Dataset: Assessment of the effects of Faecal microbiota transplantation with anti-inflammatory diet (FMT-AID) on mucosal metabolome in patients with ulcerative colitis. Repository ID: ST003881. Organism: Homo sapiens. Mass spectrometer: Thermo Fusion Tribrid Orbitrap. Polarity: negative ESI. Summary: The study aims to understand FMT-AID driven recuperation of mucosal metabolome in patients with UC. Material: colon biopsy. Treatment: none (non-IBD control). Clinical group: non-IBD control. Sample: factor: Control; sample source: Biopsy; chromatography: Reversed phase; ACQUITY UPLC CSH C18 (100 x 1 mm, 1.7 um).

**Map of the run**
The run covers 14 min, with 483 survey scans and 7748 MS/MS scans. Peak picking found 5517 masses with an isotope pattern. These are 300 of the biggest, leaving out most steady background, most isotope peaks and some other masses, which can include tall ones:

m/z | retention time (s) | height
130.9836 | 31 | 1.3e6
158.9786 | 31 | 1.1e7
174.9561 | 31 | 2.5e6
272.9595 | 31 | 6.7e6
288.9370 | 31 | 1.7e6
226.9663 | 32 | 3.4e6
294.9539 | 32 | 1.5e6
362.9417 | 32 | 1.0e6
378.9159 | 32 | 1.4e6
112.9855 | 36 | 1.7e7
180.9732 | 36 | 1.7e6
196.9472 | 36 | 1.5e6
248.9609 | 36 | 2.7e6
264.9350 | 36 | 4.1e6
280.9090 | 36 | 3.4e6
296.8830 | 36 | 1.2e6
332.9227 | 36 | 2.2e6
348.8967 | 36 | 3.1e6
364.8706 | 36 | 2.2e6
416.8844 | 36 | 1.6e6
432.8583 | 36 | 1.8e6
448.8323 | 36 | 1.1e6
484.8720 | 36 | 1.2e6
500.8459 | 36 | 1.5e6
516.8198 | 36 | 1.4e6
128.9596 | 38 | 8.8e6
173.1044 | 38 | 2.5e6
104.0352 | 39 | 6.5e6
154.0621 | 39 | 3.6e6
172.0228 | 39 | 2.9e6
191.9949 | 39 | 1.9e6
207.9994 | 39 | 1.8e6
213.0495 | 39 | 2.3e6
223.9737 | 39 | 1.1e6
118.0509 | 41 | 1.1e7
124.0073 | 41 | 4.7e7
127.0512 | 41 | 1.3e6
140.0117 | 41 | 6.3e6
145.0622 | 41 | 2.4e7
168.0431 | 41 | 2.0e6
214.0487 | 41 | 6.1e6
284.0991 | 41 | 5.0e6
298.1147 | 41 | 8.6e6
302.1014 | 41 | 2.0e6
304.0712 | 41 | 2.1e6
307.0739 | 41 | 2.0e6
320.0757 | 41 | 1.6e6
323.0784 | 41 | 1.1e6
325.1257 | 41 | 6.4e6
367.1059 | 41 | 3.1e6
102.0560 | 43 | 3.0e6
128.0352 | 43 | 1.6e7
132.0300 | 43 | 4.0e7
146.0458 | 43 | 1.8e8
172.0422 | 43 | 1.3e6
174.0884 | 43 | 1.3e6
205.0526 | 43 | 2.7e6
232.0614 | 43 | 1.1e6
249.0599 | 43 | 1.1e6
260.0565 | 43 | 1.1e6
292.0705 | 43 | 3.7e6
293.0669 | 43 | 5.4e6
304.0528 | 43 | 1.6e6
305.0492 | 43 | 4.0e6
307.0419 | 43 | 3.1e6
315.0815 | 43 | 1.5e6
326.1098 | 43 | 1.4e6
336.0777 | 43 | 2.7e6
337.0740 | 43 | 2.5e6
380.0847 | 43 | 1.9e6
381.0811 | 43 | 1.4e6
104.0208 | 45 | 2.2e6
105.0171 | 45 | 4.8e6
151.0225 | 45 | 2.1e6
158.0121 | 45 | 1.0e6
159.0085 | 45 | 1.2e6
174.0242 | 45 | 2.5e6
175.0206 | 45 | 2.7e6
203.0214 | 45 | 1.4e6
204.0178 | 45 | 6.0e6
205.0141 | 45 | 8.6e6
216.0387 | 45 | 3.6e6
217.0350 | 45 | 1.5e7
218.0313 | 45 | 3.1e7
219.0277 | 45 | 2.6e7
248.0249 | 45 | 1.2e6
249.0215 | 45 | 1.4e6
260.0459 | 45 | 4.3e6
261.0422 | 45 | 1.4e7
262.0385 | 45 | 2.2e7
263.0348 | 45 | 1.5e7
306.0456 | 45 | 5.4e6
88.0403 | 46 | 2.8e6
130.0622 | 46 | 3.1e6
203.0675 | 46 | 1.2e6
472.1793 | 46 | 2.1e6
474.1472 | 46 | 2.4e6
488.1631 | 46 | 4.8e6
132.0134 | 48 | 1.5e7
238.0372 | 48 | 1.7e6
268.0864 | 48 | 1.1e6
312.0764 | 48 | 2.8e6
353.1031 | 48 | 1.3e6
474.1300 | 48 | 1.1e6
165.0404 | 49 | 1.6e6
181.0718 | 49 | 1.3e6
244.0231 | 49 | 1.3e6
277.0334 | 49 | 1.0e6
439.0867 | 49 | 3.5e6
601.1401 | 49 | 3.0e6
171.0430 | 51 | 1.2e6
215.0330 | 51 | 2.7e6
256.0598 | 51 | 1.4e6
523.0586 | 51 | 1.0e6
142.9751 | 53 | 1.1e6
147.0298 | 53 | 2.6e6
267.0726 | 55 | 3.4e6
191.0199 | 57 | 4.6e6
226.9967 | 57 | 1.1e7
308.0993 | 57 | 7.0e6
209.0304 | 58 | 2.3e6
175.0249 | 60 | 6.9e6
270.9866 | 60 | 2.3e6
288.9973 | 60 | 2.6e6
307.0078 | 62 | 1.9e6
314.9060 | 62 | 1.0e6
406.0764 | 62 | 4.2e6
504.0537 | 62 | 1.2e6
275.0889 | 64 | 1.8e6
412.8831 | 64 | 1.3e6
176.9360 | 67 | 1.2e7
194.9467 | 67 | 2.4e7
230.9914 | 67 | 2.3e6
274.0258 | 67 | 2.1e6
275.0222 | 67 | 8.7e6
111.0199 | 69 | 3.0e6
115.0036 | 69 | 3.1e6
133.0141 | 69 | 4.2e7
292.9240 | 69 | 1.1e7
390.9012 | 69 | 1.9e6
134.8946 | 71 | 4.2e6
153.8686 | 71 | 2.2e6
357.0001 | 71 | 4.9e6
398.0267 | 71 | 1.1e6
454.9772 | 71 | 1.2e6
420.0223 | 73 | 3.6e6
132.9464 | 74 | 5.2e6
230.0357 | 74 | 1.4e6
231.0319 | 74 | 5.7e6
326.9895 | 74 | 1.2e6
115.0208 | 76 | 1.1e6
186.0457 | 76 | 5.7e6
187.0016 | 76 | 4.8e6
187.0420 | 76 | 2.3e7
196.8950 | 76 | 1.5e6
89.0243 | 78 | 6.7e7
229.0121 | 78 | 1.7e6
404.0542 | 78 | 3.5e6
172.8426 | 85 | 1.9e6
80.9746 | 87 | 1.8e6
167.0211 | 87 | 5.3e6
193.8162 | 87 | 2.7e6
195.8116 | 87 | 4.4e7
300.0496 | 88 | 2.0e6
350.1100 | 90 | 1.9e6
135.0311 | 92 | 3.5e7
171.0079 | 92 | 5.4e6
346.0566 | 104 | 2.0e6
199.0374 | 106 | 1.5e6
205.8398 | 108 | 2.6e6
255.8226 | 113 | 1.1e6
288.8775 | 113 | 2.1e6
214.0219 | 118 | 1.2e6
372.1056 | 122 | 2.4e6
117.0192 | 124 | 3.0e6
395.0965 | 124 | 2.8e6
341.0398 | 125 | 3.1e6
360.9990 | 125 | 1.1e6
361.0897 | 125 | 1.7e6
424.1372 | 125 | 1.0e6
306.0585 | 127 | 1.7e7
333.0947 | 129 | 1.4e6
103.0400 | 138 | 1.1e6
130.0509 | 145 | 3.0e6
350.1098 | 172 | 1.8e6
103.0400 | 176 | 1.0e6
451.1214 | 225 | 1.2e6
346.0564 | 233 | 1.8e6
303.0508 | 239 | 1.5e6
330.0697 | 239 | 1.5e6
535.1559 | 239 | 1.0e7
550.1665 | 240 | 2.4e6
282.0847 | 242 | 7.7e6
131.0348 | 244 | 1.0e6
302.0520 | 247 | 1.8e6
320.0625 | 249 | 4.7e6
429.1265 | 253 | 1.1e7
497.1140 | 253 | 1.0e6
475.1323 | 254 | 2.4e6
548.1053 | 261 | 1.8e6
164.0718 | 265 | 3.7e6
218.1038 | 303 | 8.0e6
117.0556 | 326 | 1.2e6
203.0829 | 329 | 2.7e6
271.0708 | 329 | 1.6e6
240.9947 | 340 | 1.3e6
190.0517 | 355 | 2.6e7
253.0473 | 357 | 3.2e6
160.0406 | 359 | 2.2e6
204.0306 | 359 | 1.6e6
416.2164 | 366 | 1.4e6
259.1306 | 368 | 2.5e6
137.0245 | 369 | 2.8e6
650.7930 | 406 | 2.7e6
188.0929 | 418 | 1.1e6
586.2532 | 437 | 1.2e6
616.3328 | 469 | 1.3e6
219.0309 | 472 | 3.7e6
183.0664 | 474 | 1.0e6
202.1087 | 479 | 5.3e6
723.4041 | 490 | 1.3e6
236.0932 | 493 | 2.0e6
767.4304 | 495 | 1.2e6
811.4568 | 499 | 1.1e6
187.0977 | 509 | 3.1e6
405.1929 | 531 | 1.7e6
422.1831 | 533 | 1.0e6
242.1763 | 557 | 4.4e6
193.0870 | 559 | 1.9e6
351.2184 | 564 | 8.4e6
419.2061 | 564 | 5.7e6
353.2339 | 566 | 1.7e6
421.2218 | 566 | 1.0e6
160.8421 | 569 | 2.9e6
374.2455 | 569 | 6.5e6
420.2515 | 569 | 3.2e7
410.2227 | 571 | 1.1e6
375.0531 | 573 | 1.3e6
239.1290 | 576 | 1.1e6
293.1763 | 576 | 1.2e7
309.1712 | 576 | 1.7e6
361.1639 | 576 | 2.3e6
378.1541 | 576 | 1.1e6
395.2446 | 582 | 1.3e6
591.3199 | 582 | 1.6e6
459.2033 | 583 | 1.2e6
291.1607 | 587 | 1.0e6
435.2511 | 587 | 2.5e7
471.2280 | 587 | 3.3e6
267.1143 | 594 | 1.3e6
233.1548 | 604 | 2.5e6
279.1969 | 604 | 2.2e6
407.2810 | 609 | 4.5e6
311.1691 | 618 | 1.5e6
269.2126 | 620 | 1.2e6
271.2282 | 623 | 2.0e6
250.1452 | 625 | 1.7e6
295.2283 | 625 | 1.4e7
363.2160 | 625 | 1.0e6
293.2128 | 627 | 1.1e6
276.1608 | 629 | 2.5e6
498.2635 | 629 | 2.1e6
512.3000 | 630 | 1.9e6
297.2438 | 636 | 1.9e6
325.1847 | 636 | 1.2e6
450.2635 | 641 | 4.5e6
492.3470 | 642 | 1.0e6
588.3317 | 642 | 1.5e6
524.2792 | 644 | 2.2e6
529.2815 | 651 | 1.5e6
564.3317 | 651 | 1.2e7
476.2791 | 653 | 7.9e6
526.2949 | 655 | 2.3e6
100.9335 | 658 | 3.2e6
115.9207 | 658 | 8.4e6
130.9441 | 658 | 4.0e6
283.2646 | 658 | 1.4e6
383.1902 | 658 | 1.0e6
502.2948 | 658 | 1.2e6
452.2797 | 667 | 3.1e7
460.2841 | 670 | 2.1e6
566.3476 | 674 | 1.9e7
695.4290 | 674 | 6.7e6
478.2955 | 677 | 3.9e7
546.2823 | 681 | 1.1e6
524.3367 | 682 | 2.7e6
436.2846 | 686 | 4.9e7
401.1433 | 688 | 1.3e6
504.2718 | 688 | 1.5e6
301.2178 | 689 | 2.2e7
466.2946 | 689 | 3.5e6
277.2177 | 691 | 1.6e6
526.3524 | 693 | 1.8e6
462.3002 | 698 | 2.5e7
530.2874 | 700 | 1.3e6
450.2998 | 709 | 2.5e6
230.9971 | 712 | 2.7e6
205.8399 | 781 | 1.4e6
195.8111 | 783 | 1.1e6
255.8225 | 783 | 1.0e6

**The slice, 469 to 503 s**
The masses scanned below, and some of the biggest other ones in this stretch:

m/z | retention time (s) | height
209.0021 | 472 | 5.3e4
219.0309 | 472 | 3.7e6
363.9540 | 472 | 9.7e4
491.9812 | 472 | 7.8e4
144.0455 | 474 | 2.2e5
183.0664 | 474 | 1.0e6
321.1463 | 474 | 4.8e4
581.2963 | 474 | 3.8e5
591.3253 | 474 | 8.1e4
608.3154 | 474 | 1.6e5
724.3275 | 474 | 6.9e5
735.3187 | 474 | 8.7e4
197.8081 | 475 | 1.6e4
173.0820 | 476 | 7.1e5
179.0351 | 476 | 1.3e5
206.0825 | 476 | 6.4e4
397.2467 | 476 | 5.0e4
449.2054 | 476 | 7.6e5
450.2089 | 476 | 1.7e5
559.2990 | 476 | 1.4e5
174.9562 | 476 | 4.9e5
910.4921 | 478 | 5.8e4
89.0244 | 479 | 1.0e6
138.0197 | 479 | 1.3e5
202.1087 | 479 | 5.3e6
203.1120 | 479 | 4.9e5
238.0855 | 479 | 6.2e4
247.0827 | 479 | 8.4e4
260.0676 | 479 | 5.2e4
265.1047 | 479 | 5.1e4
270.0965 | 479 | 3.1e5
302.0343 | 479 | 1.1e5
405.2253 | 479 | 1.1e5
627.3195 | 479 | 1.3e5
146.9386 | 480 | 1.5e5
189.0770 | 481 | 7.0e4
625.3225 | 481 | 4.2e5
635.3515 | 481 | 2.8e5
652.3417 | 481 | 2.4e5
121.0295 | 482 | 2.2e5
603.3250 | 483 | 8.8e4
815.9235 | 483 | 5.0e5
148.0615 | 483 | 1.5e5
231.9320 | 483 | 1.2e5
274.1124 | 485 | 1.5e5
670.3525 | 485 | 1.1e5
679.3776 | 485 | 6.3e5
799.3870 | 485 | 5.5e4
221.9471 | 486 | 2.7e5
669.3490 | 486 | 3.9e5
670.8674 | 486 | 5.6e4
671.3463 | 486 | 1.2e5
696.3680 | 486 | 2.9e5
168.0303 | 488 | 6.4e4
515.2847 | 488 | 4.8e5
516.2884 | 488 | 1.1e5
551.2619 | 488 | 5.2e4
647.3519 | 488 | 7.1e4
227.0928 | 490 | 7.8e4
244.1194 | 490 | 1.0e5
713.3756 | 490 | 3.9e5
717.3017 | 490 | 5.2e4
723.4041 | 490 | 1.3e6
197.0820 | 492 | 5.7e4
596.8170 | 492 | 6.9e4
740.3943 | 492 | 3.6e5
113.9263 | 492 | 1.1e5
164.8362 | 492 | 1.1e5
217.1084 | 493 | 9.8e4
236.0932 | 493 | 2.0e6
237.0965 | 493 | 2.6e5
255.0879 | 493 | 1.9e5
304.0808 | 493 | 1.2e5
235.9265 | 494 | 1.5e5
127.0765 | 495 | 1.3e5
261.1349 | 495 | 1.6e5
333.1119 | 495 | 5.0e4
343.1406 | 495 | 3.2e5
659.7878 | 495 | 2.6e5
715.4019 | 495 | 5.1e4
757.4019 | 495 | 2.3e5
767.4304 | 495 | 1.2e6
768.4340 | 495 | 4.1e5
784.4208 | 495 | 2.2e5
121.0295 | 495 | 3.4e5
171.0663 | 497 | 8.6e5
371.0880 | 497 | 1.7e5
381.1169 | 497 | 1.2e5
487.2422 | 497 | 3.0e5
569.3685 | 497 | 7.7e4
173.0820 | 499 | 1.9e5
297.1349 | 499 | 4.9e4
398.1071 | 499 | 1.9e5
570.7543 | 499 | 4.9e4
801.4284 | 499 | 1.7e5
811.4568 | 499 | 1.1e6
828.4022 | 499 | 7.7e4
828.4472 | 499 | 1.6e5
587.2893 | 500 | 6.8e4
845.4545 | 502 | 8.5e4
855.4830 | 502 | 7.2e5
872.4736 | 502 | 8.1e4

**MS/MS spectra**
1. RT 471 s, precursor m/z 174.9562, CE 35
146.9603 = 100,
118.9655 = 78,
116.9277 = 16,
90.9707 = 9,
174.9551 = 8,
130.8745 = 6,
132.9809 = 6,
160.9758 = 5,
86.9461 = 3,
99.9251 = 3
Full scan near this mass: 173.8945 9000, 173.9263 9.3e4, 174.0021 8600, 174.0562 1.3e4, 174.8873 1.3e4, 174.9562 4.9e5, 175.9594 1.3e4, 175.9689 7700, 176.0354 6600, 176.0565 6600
Likely calcium adduct ion: CaC3H3O6-. Confidence 0.89.

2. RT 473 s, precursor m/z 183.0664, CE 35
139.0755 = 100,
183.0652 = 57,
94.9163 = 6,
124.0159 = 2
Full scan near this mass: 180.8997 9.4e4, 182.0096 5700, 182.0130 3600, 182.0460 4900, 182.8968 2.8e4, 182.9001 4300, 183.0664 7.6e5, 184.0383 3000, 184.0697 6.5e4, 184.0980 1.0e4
Likely formula C9H12O4 ([M-H]-, ion C9H11O4-). Confidence 0.98.
Assigned peaks: 139.0755 = C8H11O2-; 183.0652 = C9H11O4- (precursor)
Candidates for C9H12O4 [M-H]-, with the chance of each: 0.21 bicyclo[2.2.1]heptane-2,3-dicarboxylic acid, O=C(O)C1C2CCC(C2)C1C(=O)O; 0.03 1-methylcyclohex-4-ene-1,2-dicarboxylic acid, CC1(C(=O)O)CC=CCC1C(=O)O; 0.76 something else

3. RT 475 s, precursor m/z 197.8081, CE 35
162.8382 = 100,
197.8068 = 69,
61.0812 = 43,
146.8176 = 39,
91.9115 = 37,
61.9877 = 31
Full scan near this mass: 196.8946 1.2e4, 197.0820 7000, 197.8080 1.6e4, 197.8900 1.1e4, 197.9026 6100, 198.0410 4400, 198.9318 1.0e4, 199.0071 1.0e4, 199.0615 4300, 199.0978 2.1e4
Likely inorganic or metal-containing ion. Confidence 0.65. The spectrum may be mixed.

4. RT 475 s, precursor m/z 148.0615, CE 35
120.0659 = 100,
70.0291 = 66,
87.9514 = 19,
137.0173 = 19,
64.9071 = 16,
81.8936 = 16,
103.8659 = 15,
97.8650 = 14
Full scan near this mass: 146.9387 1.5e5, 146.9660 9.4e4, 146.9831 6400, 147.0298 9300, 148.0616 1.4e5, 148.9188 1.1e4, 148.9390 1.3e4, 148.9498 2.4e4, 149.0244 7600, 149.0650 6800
Tentative composition C5H10NO4-. This scan alone may not settle the call. Confidence 0.89.
Assigned peaks: 70.0291 = C3H4NO-; 120.0659 = C4H10NO3-

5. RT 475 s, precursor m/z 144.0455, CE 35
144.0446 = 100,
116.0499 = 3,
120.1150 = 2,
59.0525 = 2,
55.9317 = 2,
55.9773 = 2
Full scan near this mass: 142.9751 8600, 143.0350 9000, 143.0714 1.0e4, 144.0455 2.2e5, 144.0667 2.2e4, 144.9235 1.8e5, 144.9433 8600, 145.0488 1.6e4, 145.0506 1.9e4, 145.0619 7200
Likely formula C9H7NO ([M-H]-, ion C9H6NO-).

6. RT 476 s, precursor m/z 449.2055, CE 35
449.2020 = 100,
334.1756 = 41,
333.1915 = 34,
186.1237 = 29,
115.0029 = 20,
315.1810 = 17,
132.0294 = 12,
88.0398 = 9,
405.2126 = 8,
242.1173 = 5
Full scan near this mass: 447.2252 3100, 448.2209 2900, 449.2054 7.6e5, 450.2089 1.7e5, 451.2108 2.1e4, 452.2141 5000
Likely formula C21H30N4O7 ([M-H]-, ion C21H29N4O7-). Confidence 1.00. Likely class: Polypeptides.
Assigned peaks: 88.0398 = C3H6NO2-; 115.0029 = C4H3O4-; 132.0294 = C4H6NO4-; 186.1237 = C8H16N3O2-; 242.1173 = C15H16NO2-; 315.1810 = C17H23N4O2-; 333.1915 = C17H25N4O3-; 334.1756 = C17H24N3O4-; 405.2126 = C20H29N4O5-; 449.2020 = C21H29N4O7- (precursor)

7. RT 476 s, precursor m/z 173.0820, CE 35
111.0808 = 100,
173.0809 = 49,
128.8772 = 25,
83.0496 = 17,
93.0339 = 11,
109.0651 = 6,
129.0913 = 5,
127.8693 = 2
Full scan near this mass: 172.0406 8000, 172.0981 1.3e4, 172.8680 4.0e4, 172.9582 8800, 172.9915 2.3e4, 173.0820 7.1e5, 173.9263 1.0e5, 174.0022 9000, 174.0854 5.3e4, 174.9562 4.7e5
C8H14O4, seen as [M-H]-. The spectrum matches Suberic acid, O=C(O)CCCCCCC(=O)O (MSI level 2). (Lipids and lipid-like molecules / Fatty Acyls).
Assigned peaks: 83.0496 = C5H7O-; 109.0651 = C7H9O-; 111.0808 = C7H11O-; 129.0913 = C7H13O2-; 173.0809 = C8H13O4- (precursor)

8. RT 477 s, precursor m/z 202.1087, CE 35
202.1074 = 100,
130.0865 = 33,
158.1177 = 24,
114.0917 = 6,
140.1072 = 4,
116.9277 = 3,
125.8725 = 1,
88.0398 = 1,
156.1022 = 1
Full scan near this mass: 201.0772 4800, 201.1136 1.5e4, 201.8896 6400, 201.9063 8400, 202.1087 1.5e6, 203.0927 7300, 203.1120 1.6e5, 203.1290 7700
Ion formula C9H16NO4-; adduct and structure open. Confidence 1.00. Likely class: Carboxylic acids and derivatives.
Assigned peaks: 114.0917 = C6H12NO-; 130.0865 = C6H12NO2-; 140.1072 = C8H14NO-; 158.1177 = C8H16NO2-; 202.1074 = C9H16NO4- (precursor)

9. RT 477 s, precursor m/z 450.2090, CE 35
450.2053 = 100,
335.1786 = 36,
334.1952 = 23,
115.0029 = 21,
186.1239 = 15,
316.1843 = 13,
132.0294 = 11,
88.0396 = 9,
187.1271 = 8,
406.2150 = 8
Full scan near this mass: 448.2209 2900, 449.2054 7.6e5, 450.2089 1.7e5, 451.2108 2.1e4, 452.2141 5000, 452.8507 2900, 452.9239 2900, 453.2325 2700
Ion formula C21H29N4O7-; adduct and structure open. The selected precursor is its M+1 isotope peak.

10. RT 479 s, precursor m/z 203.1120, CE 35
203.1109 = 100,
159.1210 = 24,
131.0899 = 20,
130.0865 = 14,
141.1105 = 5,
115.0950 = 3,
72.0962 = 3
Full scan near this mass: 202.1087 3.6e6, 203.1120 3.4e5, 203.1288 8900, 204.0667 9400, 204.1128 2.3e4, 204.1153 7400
Ion formula C9H16NO4-; adduct and structure open. The selected precursor is its M+1 isotope peak.

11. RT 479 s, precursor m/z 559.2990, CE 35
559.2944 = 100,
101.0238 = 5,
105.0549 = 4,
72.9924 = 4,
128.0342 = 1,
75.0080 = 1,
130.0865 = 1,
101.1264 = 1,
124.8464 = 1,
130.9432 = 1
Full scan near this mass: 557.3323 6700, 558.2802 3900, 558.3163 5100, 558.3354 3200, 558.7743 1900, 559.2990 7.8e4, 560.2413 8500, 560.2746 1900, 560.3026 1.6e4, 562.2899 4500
Unknown.

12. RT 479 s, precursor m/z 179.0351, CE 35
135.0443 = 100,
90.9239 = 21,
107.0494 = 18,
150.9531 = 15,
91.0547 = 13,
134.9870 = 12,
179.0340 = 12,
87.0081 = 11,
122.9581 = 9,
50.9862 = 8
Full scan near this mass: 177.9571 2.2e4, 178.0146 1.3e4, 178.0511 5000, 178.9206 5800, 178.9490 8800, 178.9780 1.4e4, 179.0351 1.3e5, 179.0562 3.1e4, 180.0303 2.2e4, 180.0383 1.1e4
Likely formula C9H8O4 ([M-H]-, ion C9H7O4-). This scan alone may not settle the call. Confidence 0.89.
Assigned peaks: 87.0081 = C3H3O3-; 91.0547 = C7H7-; 107.0494 = C7H7O-; 135.0443 = C8H7O2-; 179.0340 = C9H7O4- (precursor)
Candidates for C9H8O4 [M-H]-, with the chance of each: 0.27 Caffeic acid, O=C(O)C=Cc1ccc(O)c(O)c1; 0.07 5-Acetylsalicylic acid, CC(=O)c1ccc(O)c(C(=O)O)c1; 0.03 COC(=O)c1ccc(C(=O)O)cc1; 0.63 something else

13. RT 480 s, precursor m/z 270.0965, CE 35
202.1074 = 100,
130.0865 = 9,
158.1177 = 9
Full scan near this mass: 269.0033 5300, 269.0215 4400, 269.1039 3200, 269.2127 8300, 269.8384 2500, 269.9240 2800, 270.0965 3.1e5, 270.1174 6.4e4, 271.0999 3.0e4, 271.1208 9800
Comes out with scan 8, and together they fit one molecule, C9H17NO4, as [M-H]- there and [M-H+HCOONa]- here. That would make the ion C10H17NNaO6-.
Assigned peaks: 130.0865 = C6H12NO2-; 158.1177 = C8H16NO2-; 202.1074 = C9H16NO4-

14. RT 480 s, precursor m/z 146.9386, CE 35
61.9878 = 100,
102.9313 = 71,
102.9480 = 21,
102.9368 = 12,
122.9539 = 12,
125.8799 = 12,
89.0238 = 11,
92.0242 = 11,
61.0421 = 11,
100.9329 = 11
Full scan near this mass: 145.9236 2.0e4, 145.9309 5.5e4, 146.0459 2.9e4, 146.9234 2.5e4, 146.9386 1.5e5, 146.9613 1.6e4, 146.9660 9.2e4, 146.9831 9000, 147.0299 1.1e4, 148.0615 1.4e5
Not annotated. The spectrum may be mixed.

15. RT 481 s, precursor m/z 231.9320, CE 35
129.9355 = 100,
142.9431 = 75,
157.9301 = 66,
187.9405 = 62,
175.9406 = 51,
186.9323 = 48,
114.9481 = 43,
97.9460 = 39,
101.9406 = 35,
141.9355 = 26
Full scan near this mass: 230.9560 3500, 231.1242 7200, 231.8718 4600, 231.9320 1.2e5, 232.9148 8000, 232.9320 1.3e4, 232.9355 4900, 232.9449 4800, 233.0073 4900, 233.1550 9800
Likely inorganic or metal-containing ion. Confidence 0.80.

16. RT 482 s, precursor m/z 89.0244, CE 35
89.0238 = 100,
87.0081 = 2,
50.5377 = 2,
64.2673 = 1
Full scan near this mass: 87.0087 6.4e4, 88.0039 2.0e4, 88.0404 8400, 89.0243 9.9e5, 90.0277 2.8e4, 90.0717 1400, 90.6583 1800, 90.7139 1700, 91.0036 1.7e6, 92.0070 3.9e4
Ion formula C3H5O3-; adduct and structure open. This scan alone may not settle the call.

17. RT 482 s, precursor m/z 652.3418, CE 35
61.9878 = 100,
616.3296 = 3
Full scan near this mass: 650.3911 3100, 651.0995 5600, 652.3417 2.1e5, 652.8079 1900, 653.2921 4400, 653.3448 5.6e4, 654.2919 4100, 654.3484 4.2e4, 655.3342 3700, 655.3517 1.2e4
Tentative formulas, best first: C37H51NO7P- 0.57.

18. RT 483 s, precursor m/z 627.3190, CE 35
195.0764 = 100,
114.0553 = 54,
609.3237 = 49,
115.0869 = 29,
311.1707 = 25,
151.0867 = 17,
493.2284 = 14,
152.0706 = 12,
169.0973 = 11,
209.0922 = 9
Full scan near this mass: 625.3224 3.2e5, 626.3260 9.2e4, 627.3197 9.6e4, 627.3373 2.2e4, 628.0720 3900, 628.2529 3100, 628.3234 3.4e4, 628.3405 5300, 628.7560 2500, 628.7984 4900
No annotation.

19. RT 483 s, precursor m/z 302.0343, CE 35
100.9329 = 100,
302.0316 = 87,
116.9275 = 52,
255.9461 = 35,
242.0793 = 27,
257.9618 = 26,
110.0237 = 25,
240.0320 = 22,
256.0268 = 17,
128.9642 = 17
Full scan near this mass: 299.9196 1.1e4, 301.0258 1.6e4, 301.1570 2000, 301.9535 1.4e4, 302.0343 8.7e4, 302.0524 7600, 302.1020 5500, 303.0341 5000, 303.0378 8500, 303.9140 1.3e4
Neutral losses: CH2O2 to 256.0268.

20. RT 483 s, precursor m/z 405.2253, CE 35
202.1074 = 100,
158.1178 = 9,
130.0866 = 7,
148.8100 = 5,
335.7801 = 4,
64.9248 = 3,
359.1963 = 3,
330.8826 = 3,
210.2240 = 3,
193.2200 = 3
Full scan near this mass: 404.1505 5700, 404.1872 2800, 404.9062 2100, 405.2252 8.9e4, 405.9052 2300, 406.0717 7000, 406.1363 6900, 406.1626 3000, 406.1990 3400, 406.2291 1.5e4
Comes out with scan 13, and the two masses fit one molecule, C9H17NO4, as [M-H+HCOONa]- there and [2M-H]- here. From this scan alone: Possibly a dimer of the ion at 202.1074. Tentative formulas, best first: C18H33N2O8- 0.70. Under C18H33N2O8-: assigned ions: 202.1074 C9H16NO4-, 158.1178 C8H16NO2-, 130.0866 C6H12NO2-.

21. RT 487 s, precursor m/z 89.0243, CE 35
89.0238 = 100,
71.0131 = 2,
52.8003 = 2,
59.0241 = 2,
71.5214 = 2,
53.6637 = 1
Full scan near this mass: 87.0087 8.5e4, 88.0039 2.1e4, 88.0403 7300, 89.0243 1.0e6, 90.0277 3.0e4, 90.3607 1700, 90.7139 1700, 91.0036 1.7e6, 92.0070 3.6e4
Ion formula C3H5O3-; adduct and structure open. This scan alone may not settle the call.

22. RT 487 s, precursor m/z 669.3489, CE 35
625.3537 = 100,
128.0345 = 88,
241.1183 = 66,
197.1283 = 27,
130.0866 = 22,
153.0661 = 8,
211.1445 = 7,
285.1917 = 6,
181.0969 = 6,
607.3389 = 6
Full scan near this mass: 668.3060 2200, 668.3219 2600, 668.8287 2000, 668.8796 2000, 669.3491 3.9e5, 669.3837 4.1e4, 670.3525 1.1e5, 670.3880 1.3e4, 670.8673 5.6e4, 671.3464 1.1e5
Neutral losses: CO2 to 625.3537. Tentative formulas, best first: C28H54N4O12P- 0.27.

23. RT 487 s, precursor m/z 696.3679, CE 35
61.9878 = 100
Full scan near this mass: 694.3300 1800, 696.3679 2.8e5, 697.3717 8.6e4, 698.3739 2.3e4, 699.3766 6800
Level 4: C39H47FN7O4-.

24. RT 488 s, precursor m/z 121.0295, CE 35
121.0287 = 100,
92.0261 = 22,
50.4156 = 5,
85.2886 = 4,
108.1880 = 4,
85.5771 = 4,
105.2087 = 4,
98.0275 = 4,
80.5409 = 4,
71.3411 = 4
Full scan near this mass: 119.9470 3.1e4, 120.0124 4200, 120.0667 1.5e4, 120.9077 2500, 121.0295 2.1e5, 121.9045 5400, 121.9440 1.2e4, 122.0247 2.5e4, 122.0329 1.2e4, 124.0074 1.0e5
Ion formula C7H5O2-; adduct and structure open. This scan alone may not settle the call.

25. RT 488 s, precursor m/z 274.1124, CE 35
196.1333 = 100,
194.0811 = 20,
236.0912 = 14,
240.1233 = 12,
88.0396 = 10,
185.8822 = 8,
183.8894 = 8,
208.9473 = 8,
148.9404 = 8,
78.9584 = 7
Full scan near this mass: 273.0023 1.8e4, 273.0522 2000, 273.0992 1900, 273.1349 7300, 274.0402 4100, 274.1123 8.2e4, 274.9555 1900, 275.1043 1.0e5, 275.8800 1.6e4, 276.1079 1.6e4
Tentative composition C12H20NO4S-. Confidence 0.55.
Assigned peaks: 88.0396 = C3H6NO2-; 194.0811 = C10H12NO3-; 196.1333 = C11H18NO2-; 240.1233 = C12H18NO4-

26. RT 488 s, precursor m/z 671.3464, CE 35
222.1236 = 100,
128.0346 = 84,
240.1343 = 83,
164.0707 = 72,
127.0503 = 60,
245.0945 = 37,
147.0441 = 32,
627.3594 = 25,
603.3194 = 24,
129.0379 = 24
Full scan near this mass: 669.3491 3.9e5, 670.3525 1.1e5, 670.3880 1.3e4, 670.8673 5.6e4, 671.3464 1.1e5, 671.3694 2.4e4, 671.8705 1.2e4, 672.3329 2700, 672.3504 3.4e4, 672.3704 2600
Tentative formulas, best first: C38H47N4O7- 0.10.

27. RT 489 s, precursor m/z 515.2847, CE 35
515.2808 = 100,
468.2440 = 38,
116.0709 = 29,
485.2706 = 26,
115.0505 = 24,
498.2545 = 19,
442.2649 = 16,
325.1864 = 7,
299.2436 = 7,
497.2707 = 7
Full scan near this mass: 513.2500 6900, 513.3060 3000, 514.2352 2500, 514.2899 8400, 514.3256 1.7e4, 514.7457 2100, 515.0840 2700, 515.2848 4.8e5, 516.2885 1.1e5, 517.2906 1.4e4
Likely formula C22H40N6O8 ([M-H]-, ion C22H39N6O8-). Confidence 0.98. Likely class: Carboxylic acids and derivatives.
Assigned peaks: 115.0505 = C4H7N2O2-; 116.0709 = C5H10NO2-; 299.2436 = C15H31N4O2-; 325.1864 = C15H25N4O4-; 442.2649 = C20H36N5O6-; 468.2440 = C21H34N5O7-; 485.2706 = C21H37N6O7-; 497.2707 = C22H37N6O7-; 498.2545 = C22H36N5O8-; 515.2808 = C22H39N6O8- (precursor)

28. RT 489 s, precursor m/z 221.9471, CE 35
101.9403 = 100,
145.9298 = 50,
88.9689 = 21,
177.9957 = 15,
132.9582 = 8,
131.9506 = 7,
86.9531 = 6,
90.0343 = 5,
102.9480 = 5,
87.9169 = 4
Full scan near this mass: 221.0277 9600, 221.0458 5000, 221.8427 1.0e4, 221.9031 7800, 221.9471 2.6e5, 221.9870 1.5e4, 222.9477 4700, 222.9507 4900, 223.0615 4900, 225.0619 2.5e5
Likely inorganic or metal-containing ion. Confidence 0.80.

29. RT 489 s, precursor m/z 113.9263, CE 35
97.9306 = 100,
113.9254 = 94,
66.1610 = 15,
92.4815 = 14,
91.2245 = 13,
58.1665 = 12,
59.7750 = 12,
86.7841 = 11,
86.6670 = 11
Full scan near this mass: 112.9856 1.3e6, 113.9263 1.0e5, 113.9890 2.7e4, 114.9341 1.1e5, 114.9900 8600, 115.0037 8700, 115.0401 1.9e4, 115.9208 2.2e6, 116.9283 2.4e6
Likely inorganic or metal-containing ion. This scan alone may not settle the call. Confidence 0.78.

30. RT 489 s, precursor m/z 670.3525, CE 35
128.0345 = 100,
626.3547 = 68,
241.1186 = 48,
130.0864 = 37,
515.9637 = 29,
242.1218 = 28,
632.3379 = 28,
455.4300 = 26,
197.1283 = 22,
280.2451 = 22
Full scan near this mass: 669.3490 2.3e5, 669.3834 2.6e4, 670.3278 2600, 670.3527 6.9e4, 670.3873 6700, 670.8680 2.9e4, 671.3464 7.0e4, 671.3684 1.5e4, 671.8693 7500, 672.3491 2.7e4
Unassigned.

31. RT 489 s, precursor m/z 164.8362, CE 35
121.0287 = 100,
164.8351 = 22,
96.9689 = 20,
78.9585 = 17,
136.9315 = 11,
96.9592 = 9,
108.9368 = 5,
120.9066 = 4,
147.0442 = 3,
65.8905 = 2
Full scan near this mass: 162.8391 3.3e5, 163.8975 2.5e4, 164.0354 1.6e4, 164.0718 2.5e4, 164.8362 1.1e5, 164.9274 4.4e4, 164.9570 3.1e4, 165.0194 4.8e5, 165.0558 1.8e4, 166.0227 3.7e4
Likely inorganic or metal-containing ion. This scan alone may not settle the call. Confidence 0.78. The spectrum may be mixed.

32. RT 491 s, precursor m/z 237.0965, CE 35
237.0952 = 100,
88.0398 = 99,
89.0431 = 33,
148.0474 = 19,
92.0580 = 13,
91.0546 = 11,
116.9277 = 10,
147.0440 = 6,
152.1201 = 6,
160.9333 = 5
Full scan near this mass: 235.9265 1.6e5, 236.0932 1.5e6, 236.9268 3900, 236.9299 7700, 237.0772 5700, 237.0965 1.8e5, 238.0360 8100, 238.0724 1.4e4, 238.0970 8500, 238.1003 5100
[M-H]- of C12H15NO4; a weak lead is N-lactoyl-phenylalanine, CC(O)C(=O)NC(Cc1ccccc1)C(=O)O or something close to it. Confidence 0.69. Likely class: Carboxylic acids and derivatives. The selected precursor is its M+1 isotope peak.

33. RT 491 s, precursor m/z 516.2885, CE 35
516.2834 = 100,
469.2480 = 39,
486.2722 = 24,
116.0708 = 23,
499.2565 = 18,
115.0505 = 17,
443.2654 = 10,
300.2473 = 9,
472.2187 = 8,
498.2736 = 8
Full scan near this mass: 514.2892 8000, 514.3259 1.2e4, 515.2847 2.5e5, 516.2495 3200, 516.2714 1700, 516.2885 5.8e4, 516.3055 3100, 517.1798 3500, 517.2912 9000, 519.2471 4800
Ion formula C22H39N6O8-; adduct and structure open. The selected precursor is its M+1 isotope peak.

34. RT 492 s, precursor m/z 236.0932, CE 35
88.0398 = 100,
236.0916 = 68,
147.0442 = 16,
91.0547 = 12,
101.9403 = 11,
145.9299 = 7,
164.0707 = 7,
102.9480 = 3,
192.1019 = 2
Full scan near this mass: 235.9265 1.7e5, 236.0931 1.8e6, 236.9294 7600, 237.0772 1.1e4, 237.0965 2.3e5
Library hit: N-lactoyl-phenylalanine; C12H15NO4; [M-H]-; CC(O)C(=O)NC(Cc1ccccc1)C(=O)O. Class: Carboxylic acids and derivatives.
Assigned peaks: 88.0398 = C3H6NO2-; 91.0547 = C7H7-; 147.0442 = C9H7O2-; 164.0707 = C9H10NO2-; 192.1019 = C11H14NO2-; 236.0916 = C12H14NO4- (precursor)

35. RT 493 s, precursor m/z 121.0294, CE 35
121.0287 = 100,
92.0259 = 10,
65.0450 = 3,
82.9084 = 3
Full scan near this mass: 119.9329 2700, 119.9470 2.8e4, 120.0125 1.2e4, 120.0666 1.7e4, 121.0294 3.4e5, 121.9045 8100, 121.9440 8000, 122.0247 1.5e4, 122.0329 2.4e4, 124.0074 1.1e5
Likely formula C7H6O2 ([M-H]-, ion C7H5O2-). Confidence 0.78.
Assigned peaks: 92.0259 = C6H4O-•; 121.0287 = C7H5O2- (precursor)
Candidates for C7H6O2 [M-H]-, with the chance of each: 0.34 4-hydroxybenzaldehyde, O=Cc1ccc(O)cc1; 0.09 2-Hydroxybenzaldehyde, O=Cc1ccccc1O; 0.04 3-Hydroxybenzaldehyde, O=Cc1cccc(O)c1; 0.53 something else

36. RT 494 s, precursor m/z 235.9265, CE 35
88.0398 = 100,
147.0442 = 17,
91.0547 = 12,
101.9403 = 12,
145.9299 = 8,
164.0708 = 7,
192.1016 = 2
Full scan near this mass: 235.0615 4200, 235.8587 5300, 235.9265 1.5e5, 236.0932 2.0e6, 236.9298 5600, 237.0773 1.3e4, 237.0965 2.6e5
Likely inorganic or metal-containing ion. Confidence 0.80. The spectrum may be mixed.

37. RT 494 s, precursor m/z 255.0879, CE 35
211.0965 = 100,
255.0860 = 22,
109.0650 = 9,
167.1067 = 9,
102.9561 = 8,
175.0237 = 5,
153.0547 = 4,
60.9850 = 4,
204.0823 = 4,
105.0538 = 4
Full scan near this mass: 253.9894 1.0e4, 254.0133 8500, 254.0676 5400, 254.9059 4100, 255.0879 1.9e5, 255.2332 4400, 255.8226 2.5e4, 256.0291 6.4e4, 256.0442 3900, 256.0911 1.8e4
Likely formula C12H16O6 ([M-H]-, ion C12H15O6-). Confidence 0.96.
Assigned peaks: 109.0650 = C7H9O-; 153.0547 = C8H9O3-; 167.1067 = C10H15O2-; 175.0237 = C6H7O6-; 211.0965 = C11H15O4-; 255.0860 = C12H15O6- (precursor)

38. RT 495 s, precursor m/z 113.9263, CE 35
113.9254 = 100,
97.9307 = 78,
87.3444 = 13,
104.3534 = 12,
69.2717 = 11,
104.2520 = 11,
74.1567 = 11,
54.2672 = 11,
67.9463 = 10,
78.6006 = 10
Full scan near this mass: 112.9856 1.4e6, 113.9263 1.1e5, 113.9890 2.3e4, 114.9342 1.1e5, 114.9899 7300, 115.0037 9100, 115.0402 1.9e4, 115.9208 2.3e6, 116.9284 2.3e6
Likely inorganic or metal-containing ion. This scan alone may not settle the call. Confidence 0.78.

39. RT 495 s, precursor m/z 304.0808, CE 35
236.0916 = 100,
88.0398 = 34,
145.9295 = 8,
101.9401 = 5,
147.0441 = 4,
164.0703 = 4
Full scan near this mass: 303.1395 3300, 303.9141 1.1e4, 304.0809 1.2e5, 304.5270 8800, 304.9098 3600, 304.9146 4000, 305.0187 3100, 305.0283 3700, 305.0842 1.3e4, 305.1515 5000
Appears at about the same time as scan 34, and the two masses fit one molecule, C12H15NO4, as [M-H]- there and [M-H+HCOONa]- here. [M-H+HCOONa]- of C12H15NO4; a weak lead is N-lactoyl-phenylalanine, CC(O)C(=O)NC(Cc1ccccc1)C(=O)O or something close to it. Confidence 0.66. Likely class: Carboxylic acids and derivatives. Another ion of the same compound would help confirm this.
Assigned peaks: 88.0398 = C3H6NO2-; 147.0441 = C9H7O2-; 236.0916 = C12H14NO4-

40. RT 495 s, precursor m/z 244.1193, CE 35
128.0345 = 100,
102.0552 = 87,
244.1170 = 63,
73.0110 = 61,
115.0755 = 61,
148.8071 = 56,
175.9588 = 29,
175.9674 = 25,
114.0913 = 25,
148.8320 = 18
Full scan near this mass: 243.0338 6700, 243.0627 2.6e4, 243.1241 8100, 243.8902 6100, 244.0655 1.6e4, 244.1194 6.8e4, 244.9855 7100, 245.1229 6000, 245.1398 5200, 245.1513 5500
Likely formula C11H19NO5 ([M-H]-, ion C11H18NO5-). Confidence 0.89. Likely class: Carboxylic acids and derivatives.
Assigned peaks: 102.0552 = C4H8NO2-; 114.0913 = C6H12NO-; 115.0755 = C6H11O2-; 128.0345 = C5H6NO3-; 244.1170 = C11H18NO5- (precursor)

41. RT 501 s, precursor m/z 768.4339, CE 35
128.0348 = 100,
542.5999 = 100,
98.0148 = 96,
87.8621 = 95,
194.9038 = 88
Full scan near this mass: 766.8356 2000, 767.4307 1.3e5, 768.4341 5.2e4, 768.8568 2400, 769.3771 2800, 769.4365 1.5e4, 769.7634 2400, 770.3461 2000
Tentative composition C43H62NO11-. Much of the strong signal is not assigned to this ion.

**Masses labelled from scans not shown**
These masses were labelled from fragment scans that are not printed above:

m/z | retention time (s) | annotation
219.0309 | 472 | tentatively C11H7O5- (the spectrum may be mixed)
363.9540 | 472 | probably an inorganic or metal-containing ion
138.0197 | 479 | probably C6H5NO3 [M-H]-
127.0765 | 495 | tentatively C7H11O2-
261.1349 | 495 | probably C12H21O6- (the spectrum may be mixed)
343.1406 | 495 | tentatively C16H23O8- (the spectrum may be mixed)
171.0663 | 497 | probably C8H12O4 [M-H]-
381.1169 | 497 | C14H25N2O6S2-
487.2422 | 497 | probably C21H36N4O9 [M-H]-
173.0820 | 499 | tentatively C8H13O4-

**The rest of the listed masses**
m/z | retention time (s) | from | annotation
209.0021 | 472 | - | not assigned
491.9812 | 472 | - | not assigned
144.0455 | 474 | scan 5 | probably C9H7NO [M-H]-
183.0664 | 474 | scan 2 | probably C9H12O4 [M-H]-
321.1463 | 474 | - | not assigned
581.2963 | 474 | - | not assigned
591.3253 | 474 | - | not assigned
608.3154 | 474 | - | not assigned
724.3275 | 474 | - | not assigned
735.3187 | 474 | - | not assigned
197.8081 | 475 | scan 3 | probably an inorganic or metal-containing ion
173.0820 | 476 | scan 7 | putatively Suberic acid, C8H14O4 [M-H]-
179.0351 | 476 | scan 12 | probably C9H8O4 [M-H]-
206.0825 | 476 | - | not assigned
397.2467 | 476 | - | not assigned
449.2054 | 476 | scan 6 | probably C21H30N4O7 [M-H]-
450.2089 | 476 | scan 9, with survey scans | probably an isotope peak of 449.2054
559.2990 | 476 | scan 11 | not assigned
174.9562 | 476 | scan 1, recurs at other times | probably a calcium adduct ion (perhaps background, or a peak's tail)
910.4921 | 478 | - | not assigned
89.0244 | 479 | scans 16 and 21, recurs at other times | probably C3H5O3- (perhaps background, or a peak's tail)
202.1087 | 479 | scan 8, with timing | probably [M-H]- of the molecule that gives 270.0965 (C9H17NO4)
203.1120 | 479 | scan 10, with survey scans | probably an isotope peak of 202.1087
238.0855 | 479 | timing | probably [M+Cl]- of the molecule that gives 270.0965 (C9H17NO4)
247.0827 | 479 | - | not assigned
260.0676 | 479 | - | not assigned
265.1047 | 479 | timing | probably [M+NO3]- of the molecule that gives 270.0965 (C9H17NO4)
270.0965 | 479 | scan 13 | probably C9H17NO4 [M-H+HCOONa]-
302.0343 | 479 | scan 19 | not assigned
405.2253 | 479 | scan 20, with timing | probably [2M-H]- of the molecule that gives 270.0965 (C9H17NO4)
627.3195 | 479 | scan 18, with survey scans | probably an isotope peak of 625.3225
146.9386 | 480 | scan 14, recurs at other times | not assigned (perhaps background, or a peak's tail)
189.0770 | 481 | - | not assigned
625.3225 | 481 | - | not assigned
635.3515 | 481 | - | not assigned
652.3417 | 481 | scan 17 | not assigned
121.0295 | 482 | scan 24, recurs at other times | probably C7H5O2- (perhaps background, or a peak's tail)
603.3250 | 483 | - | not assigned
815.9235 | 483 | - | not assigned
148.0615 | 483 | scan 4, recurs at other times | tentatively C5H10NO4- (perhaps background, or a peak's tail)
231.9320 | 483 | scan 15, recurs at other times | probably an inorganic or metal-containing ion (perhaps background, or a peak's tail)
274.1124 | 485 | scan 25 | tentatively C12H20NO4S-
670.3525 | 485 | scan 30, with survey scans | probably an isotope peak of 669.3490
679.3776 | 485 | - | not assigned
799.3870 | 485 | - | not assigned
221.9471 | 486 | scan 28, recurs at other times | probably an inorganic or metal-containing ion (perhaps background, or a peak's tail)
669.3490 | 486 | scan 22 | not assigned
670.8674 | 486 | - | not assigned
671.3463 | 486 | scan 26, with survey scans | probably an isotope peak of 669.3490
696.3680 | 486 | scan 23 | C39H47FN7O4-
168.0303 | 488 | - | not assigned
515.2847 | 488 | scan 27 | probably C22H40N6O8 [M-H]-
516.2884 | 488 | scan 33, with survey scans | probably an isotope peak of 515.2847
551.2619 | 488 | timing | probably [M+Cl]- of the molecule that gives 515.2847 (C22H40N6O8)
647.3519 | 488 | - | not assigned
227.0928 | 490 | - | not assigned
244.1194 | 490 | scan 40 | probably C11H19NO5 [M-H]-
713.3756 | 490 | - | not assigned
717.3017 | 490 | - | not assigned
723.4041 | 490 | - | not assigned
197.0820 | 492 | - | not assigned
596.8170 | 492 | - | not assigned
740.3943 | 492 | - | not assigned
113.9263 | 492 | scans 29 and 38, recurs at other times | probably an inorganic or metal-containing ion (perhaps background, or a peak's tail)
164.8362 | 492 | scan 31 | probably an inorganic or metal-containing ion
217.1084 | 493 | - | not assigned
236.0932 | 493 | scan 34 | putatively N-lactoyl-phenylalanine, C12H15NO4 [M-H]-
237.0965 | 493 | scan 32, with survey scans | probably an isotope peak of 236.0932
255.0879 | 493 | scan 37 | probably C12H16O6 [M-H]-
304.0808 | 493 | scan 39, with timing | probably [M-H+HCOONa]- of the molecule that gives 236.0932 (putatively N-lactoyl-phenylalanine)
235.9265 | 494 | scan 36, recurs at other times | probably an inorganic or metal-containing ion (perhaps background, or a peak's tail)
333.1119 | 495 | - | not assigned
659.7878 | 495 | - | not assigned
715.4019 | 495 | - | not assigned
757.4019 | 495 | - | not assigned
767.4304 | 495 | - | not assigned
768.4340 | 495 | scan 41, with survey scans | probably an isotope peak of 767.4304, and not the ion that its scan alone suggests
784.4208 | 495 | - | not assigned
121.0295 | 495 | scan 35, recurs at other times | probably C7H6O2 [M-H]- (perhaps background, or a peak's tail)
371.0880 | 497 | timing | probably [M+Cl]- of the molecule that gives 381.1169 (C13H24N2O4S2)
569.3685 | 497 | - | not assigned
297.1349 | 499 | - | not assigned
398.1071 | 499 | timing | probably [M+NO3]- of the molecule that gives 381.1169 (C13H24N2O4S2)
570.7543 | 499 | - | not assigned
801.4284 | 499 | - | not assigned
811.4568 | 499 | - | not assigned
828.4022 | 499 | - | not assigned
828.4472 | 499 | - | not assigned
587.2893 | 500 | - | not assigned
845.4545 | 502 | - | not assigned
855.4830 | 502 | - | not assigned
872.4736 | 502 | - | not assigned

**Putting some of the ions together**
- At 479 s, 5 masses probably come from one molecule, C9H17NO4: 270.0965 [M-H+HCOONa]-, 202.1087 [M-H]-, 238.0855 [M+Cl]-, 265.1047 [M+NO3]- and 405.2253 [2M-H]-.
- At 488 s, 2 masses probably come from one molecule, C22H40N6O8: 515.2847 [M-H]- and 551.2619 [M+Cl]-.
- At 493 s, 2 masses probably come from one molecule, putatively N-lactoyl-phenylalanine (C12H15NO4): 236.0932 [M-H]- and 304.0808 [M-H+HCOONa]-.
- At 497 s, 3 masses probably come from one molecule, C13H24N2O4S2: 381.1169 [M+HCOO]-, 371.0880 [M+Cl]- and 398.1071 [M+NO3]-.